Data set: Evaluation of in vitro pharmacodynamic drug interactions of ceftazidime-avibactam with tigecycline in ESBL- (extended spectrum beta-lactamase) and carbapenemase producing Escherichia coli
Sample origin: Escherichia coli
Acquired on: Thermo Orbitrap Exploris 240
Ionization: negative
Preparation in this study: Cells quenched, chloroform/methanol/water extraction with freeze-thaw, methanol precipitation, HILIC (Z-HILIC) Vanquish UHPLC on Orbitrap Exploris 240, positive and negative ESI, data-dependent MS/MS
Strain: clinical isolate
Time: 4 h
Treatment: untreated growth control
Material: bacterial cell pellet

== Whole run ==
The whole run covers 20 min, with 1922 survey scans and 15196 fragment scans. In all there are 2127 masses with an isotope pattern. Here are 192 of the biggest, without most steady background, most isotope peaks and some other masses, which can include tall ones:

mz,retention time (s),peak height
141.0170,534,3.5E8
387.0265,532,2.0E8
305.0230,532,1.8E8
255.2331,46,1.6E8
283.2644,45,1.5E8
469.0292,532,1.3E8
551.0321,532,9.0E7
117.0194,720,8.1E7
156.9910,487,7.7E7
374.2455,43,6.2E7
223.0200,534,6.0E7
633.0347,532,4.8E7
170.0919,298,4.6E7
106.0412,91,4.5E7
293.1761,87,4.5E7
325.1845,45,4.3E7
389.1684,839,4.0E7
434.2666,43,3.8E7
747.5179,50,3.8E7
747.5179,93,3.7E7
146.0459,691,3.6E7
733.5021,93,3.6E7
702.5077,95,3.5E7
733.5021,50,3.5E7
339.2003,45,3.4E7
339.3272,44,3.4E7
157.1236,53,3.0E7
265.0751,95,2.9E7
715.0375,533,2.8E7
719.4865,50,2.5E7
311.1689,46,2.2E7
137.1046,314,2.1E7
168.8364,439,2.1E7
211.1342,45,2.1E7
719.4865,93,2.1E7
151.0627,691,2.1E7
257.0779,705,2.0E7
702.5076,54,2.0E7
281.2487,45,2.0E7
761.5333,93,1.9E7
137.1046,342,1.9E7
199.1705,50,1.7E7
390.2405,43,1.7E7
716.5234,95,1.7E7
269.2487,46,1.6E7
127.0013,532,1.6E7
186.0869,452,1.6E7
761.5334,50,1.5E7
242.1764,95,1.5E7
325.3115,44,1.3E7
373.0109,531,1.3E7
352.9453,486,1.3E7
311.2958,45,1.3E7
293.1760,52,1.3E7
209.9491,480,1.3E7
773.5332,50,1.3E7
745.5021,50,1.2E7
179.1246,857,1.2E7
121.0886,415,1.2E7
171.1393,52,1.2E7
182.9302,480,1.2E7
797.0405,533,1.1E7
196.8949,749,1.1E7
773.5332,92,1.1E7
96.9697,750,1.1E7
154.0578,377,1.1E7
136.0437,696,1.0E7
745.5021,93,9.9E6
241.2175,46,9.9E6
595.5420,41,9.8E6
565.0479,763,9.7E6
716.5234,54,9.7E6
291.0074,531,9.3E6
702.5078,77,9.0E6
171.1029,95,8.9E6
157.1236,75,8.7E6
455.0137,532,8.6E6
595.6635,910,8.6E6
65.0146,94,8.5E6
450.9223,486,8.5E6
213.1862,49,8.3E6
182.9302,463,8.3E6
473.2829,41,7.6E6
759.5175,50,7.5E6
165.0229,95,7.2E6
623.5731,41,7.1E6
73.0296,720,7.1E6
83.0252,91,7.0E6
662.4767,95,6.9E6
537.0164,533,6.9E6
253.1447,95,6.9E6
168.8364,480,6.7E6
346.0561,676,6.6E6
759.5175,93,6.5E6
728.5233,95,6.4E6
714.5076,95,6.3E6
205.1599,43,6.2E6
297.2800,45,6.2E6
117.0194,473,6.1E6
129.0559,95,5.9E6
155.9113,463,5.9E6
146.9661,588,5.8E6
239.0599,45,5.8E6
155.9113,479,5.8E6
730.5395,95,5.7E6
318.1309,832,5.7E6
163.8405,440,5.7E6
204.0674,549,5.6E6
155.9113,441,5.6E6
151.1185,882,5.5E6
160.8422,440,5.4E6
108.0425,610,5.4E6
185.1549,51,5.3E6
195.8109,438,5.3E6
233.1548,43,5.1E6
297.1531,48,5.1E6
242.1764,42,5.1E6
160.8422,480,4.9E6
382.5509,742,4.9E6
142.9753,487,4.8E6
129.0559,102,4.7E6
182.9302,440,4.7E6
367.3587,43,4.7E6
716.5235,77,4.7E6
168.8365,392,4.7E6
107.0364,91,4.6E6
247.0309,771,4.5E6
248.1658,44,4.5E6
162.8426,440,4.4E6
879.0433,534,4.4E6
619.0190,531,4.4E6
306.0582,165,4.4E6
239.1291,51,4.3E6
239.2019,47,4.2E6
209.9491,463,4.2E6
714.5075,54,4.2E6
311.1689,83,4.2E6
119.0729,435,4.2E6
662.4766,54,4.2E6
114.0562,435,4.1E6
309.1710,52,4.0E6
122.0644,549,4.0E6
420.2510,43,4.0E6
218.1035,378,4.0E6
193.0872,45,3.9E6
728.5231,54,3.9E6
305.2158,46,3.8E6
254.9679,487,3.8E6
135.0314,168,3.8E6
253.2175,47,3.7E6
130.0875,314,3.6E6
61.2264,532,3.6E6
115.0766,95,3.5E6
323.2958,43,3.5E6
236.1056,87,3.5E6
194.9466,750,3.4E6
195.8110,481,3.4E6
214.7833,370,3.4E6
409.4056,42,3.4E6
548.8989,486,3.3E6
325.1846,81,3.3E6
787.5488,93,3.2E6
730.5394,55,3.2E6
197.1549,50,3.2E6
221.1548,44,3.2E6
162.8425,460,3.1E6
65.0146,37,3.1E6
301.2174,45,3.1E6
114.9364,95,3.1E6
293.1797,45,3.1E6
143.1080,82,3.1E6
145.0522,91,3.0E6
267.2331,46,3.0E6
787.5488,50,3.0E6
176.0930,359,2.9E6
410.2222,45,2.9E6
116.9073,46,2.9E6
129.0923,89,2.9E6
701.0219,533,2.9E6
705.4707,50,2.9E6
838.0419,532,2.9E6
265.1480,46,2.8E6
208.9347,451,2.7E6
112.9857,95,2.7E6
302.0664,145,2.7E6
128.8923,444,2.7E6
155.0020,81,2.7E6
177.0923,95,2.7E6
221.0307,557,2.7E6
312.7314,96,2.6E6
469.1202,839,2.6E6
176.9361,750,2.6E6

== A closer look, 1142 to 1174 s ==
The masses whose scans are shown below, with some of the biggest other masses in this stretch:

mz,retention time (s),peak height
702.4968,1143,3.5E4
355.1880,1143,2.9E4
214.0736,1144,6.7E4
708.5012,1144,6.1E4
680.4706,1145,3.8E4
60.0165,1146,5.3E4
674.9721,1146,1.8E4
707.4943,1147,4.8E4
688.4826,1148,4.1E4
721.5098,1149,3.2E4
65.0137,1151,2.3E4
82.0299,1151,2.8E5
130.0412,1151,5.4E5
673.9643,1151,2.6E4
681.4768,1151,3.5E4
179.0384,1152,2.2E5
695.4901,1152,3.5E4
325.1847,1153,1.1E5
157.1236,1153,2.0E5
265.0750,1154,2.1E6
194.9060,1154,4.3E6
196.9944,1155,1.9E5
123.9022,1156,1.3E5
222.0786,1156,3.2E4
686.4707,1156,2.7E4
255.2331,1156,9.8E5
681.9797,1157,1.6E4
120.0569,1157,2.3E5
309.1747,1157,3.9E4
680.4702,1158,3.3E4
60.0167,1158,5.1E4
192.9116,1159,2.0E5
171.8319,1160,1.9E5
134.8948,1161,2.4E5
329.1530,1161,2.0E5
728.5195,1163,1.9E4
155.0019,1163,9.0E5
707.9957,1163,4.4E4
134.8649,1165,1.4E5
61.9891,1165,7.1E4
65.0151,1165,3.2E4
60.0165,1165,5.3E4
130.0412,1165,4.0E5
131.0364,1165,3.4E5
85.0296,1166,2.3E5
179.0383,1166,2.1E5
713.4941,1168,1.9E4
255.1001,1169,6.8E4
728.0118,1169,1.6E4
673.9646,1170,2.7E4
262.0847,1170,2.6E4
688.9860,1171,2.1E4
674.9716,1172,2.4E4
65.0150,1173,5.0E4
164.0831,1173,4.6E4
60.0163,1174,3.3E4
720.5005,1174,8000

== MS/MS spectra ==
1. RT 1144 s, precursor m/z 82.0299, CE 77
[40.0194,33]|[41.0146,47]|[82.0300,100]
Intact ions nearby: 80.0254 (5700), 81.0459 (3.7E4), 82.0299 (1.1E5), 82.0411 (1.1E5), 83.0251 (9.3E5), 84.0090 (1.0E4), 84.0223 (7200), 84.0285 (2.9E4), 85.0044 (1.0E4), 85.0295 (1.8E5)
Best ion formula, uncertain: C4H4NO-.

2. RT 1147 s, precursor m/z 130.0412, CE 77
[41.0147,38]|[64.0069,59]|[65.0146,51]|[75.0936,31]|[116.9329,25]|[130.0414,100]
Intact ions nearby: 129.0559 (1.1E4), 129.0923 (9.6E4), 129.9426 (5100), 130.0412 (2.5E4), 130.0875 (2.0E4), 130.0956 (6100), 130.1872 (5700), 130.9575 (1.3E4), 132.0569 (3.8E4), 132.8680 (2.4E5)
Ion C7H4N3-, likely [M-H]- of C7H5N3; structure open. The spectrum may be mixed.
Peaks:
130.0414 C7H4N3- precursor
65.0146 C3HN2-
64.0069 C3N2-•
Chance of each structure for C7H5N3 [M-H]-:
13% 1,4,10-triazabicyclo[5.3.0]deca-2,4,5,7,9-pentaene, C1=Cc2ccnn2C=CN=1
7% 1,4,9-triazabicyclo[5.3.0]deca-2,3,5,7,9-pentaene, C1=Cn2cncc2C=CN=1
4% 1,3-diazocine-2-carbonitrile, N#CC1=NC=CC=CC=N1
76% other

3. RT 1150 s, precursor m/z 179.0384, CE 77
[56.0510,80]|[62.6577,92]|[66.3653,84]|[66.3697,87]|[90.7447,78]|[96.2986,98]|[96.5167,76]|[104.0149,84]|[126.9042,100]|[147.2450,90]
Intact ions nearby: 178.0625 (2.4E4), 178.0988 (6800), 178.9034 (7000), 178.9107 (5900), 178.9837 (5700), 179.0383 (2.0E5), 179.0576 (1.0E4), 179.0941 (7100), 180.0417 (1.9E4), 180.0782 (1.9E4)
Best ion formula, uncertain: C6H11O4S-. This scan alone may not settle the call. Much of the strong signal is not assigned to this ion.

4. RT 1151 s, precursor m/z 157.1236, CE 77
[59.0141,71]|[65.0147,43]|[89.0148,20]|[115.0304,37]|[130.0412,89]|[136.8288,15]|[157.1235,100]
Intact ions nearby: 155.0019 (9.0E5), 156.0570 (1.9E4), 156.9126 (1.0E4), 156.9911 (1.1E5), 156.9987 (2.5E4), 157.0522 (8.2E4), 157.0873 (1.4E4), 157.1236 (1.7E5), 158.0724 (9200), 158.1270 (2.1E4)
Ion C9H17O2-, likely [M-H]- of C9H18O2; structure open. The spectrum may be mixed.

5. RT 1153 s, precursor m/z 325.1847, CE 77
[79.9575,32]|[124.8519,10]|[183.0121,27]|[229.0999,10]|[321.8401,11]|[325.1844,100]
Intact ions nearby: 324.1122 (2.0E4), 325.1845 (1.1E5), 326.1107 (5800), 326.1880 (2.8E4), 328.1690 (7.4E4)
Ion C18H29O3S-, likely [M-H]- of C18H30O3S; structure open. Likely class: Benzene and substituted derivatives.
Peaks:
325.1844 C18H29O3S- precursor
183.0121 C8H7O3S-
Chance of each structure for C18H30O3S [M-H]-:
37% 2-dodecylbenzenesulfonic acid, CCCCCCCCCCCCc1ccccc1S(=O)(=O)O
7% 4-dodecan-3-ylbenzenesulfonic acid, CCCCCCCCCC(CC)c1ccc(S(=O)(=O)O)cc1
6% Dodecylbenzenesulfonic acid, CCCCCCCCCCCCc1ccc(S(=O)(=O)O)cc1
50% other

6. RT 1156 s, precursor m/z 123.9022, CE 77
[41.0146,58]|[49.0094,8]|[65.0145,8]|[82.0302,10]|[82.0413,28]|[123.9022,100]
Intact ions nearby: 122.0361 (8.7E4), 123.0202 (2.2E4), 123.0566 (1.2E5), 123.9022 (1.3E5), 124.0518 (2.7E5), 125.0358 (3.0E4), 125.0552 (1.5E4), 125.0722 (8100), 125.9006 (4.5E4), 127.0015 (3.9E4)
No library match. Formula: undetermined. The spectrum may be mixed.

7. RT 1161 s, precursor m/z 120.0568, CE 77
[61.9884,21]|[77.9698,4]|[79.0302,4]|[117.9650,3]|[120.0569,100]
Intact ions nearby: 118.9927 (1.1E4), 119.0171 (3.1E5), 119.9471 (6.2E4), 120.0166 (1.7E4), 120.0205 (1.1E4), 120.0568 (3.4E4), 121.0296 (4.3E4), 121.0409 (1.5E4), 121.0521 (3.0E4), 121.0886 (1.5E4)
Best ion formula, uncertain: C6H6N3-. This scan alone may not settle the call. The spectrum may be mixed.

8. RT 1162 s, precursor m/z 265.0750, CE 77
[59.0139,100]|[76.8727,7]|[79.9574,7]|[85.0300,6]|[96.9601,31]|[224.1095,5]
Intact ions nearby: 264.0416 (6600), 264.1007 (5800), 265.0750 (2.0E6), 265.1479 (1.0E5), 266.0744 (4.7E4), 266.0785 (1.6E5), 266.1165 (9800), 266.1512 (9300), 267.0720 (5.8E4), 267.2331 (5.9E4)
Composition C10H17O6S-; not identified further. This scan alone may not settle the call.
Peaks:
96.9601 HO4S-
85.0300 C4H5O2-
59.0139 C2H3O2-

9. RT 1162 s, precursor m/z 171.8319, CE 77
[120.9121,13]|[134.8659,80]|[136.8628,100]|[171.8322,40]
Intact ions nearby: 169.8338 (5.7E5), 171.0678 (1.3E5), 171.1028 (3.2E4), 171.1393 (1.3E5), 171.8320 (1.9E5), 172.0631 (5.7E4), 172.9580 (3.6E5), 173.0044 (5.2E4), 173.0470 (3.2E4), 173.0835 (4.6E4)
Likely inorganic or metal-containing ion. This scan alone may not settle the call.

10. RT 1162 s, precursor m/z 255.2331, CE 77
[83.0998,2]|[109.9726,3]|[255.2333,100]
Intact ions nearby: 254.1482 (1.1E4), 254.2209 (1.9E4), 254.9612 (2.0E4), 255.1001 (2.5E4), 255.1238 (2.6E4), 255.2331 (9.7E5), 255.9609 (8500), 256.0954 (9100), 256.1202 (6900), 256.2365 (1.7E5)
Composition C16H31O2-; not identified further. This scan alone may not settle the call.

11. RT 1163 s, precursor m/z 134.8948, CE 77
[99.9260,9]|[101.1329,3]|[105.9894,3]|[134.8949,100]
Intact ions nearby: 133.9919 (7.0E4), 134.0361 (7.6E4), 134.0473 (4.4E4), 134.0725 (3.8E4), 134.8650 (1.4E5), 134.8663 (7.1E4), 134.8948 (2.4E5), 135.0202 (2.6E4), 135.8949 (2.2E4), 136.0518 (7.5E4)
Likely inorganic or metal-containing ion. This scan alone may not settle the call. The spectrum may be mixed.

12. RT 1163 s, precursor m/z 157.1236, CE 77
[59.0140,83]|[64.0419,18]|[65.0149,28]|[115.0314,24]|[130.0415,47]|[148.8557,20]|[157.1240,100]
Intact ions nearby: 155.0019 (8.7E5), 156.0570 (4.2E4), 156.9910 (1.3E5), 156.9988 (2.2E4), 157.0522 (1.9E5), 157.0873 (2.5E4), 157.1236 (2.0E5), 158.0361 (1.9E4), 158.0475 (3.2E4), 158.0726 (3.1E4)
Ion C9H17O2-, likely [M-H]- of C9H18O2; structure open. The spectrum may be mixed.

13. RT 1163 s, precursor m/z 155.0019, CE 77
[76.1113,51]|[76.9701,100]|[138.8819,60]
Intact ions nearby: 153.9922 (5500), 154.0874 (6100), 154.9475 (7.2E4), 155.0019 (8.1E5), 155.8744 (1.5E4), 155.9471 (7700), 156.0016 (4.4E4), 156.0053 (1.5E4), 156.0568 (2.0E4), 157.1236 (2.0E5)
Best ion formula, uncertain: C3H7O5S-.

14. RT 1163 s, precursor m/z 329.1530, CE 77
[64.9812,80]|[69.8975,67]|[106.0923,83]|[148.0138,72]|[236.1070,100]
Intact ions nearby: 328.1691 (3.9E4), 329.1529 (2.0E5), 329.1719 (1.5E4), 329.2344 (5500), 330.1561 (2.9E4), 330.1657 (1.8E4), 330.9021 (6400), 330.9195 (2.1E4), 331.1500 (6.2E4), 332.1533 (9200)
Composition C17H26ClO4-; not identified further. Another ion of the same compound would help confirm this. Much of the strong signal is not assigned to this ion.

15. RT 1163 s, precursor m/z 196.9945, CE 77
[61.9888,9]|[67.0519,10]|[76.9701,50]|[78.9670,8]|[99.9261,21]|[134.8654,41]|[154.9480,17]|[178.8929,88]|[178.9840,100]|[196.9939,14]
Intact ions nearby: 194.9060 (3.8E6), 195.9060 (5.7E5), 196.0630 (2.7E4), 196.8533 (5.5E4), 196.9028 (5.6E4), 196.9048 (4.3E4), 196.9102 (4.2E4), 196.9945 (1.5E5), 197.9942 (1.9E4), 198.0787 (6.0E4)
Likely inorganic or metal-containing ion. The spectrum may be mixed.

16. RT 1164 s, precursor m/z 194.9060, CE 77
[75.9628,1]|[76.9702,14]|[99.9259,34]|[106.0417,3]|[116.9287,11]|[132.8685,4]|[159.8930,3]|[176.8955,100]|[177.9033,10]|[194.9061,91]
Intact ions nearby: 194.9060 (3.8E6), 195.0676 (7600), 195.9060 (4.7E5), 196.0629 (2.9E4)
Likely inorganic or metal-containing ion.

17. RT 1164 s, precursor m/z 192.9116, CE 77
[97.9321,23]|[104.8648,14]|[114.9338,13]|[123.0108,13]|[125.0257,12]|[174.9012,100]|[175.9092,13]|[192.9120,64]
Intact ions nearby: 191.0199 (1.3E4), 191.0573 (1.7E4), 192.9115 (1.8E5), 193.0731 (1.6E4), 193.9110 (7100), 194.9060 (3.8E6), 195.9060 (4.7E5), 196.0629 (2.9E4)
Likely inorganic or metal-containing ion. This scan alone may not settle the call.

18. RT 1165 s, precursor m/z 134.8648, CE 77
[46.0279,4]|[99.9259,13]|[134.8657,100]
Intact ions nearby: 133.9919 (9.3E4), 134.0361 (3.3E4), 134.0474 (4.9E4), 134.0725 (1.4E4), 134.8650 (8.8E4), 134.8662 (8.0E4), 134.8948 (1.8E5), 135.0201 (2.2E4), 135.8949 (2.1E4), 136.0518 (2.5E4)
Likely inorganic or metal-containing ion. This scan alone may not settle the call. The spectrum may be mixed.

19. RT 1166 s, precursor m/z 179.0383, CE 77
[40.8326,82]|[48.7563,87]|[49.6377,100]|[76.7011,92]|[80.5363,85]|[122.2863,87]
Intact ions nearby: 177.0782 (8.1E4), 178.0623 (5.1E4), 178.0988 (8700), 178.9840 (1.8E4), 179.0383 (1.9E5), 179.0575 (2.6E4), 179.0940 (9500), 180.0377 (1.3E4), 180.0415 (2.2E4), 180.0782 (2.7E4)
Best ion formula, uncertain: C6H11O4S-. This scan alone may not settle the call. Much of the strong signal is not assigned to this ion.

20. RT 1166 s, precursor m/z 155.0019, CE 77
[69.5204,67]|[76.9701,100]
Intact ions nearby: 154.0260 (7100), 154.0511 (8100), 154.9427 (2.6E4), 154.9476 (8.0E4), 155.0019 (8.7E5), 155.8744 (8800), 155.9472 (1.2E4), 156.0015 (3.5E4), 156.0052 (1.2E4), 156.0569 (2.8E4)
Best ion formula, uncertain: C3H7O5S-. This scan alone may not settle the call.
Peaks:
76.9701 CHO2S-
Chance of each structure for C3H8O5S [M-H]-:
8% methyl 2,2-dihydroxyethanesulfonate, COS(=O)(=O)CC(O)O
4% 2-hydroxypropan-2-yl hydrogen sulfate, CC(C)(O)OS(=O)(=O)O
88% other

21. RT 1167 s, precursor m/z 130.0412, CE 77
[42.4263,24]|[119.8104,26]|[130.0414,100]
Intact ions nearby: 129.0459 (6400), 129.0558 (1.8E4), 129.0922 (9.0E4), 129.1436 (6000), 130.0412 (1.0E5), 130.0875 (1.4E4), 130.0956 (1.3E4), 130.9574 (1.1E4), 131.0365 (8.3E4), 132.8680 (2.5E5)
Composition C7H4N3-; not identified further. This scan alone may not settle the call.

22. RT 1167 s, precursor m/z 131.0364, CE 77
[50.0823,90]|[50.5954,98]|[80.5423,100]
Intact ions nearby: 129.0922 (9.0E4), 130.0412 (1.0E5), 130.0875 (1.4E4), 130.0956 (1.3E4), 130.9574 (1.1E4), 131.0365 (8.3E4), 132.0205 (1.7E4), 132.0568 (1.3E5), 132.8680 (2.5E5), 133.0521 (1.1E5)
Composition C6H3N4-; not identified further. This scan alone may not settle the call. Much of the strong signal is not assigned to this ion.

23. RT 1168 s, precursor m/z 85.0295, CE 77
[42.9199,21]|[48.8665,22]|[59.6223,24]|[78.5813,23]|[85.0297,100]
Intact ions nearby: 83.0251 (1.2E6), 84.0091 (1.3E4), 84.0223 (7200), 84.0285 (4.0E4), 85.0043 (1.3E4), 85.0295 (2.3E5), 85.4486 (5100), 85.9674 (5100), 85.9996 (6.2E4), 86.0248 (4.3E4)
Best ion formula, uncertain: C4H5O2-. This scan alone may not settle the call.

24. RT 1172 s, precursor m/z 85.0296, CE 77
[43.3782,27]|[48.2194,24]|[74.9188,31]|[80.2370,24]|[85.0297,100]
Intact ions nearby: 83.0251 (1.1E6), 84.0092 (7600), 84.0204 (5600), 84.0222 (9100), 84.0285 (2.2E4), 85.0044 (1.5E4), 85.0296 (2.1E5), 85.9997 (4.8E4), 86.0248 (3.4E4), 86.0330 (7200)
Best ion formula, uncertain: C4H5O2-. This scan alone may not settle the call. Much of the strong signal is not assigned to this ion.

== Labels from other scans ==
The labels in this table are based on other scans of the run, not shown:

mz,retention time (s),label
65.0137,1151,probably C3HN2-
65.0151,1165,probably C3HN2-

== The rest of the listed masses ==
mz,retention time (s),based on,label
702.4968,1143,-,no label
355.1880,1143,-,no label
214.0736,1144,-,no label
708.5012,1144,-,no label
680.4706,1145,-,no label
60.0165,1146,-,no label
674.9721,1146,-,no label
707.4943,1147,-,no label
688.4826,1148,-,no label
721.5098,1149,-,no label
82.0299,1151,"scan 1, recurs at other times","tentatively C4H4NO- (perhaps background, or a peak's tail)"
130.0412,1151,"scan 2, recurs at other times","probably C7H5N3 [M-H]- (the spectrum may be mixed) (perhaps background, or a peak's tail)"
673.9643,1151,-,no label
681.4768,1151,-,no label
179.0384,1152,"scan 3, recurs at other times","tentatively C6H11O4S- (the spectrum may be mixed) (perhaps background, or a peak's tail)"
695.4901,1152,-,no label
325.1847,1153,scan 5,probably C18H30O3S [M-H]-
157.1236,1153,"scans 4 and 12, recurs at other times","probably C9H18O2 [M-H]- (the spectrum may be mixed) (perhaps background, or a peak's tail)"
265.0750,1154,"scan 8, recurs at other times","probably C10H17O6S- (perhaps background, or a peak's tail)"
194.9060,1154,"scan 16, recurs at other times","probably an inorganic or metal-containing ion (perhaps background, or a peak's tail)"
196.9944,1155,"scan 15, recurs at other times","probably an inorganic or metal-containing ion (perhaps background, or a peak's tail)"
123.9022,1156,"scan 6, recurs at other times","no label (perhaps background, or a peak's tail)"
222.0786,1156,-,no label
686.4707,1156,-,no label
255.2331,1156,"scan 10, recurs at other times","probably C16H31O2- (perhaps background, or a peak's tail)"
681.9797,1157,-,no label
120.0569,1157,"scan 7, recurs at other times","tentatively C6H6N3- (the spectrum may be mixed) (perhaps background, or a peak's tail)"
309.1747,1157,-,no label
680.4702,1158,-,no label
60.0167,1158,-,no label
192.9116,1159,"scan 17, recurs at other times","probably an inorganic or metal-containing ion (perhaps background, or a peak's tail)"
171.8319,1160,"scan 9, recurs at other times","probably an inorganic or metal-containing ion (perhaps background, or a peak's tail)"
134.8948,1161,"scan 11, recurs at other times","probably an inorganic or metal-containing ion (perhaps background, or a peak's tail)"
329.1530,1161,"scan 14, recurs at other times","probably C17H26ClO4- (the spectrum may be mixed) (perhaps background, or a peak's tail)"
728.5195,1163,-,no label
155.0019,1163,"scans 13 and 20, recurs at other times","tentatively C3H7O5S- (perhaps background, or a peak's tail)"
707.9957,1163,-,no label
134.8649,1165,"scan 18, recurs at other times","probably an inorganic or metal-containing ion (perhaps background, or a peak's tail)"
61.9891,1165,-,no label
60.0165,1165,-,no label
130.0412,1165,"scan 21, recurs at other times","probably C7H4N3- (perhaps background, or a peak's tail)"
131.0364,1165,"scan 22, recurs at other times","probably C6H3N4- (the spectrum may be mixed) (perhaps background, or a peak's tail)"
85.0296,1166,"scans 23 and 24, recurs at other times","tentatively C4H5O2- (perhaps background, or a peak's tail)"
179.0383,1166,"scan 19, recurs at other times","tentatively C6H11O4S- (the spectrum may be mixed) (perhaps background, or a peak's tail)"
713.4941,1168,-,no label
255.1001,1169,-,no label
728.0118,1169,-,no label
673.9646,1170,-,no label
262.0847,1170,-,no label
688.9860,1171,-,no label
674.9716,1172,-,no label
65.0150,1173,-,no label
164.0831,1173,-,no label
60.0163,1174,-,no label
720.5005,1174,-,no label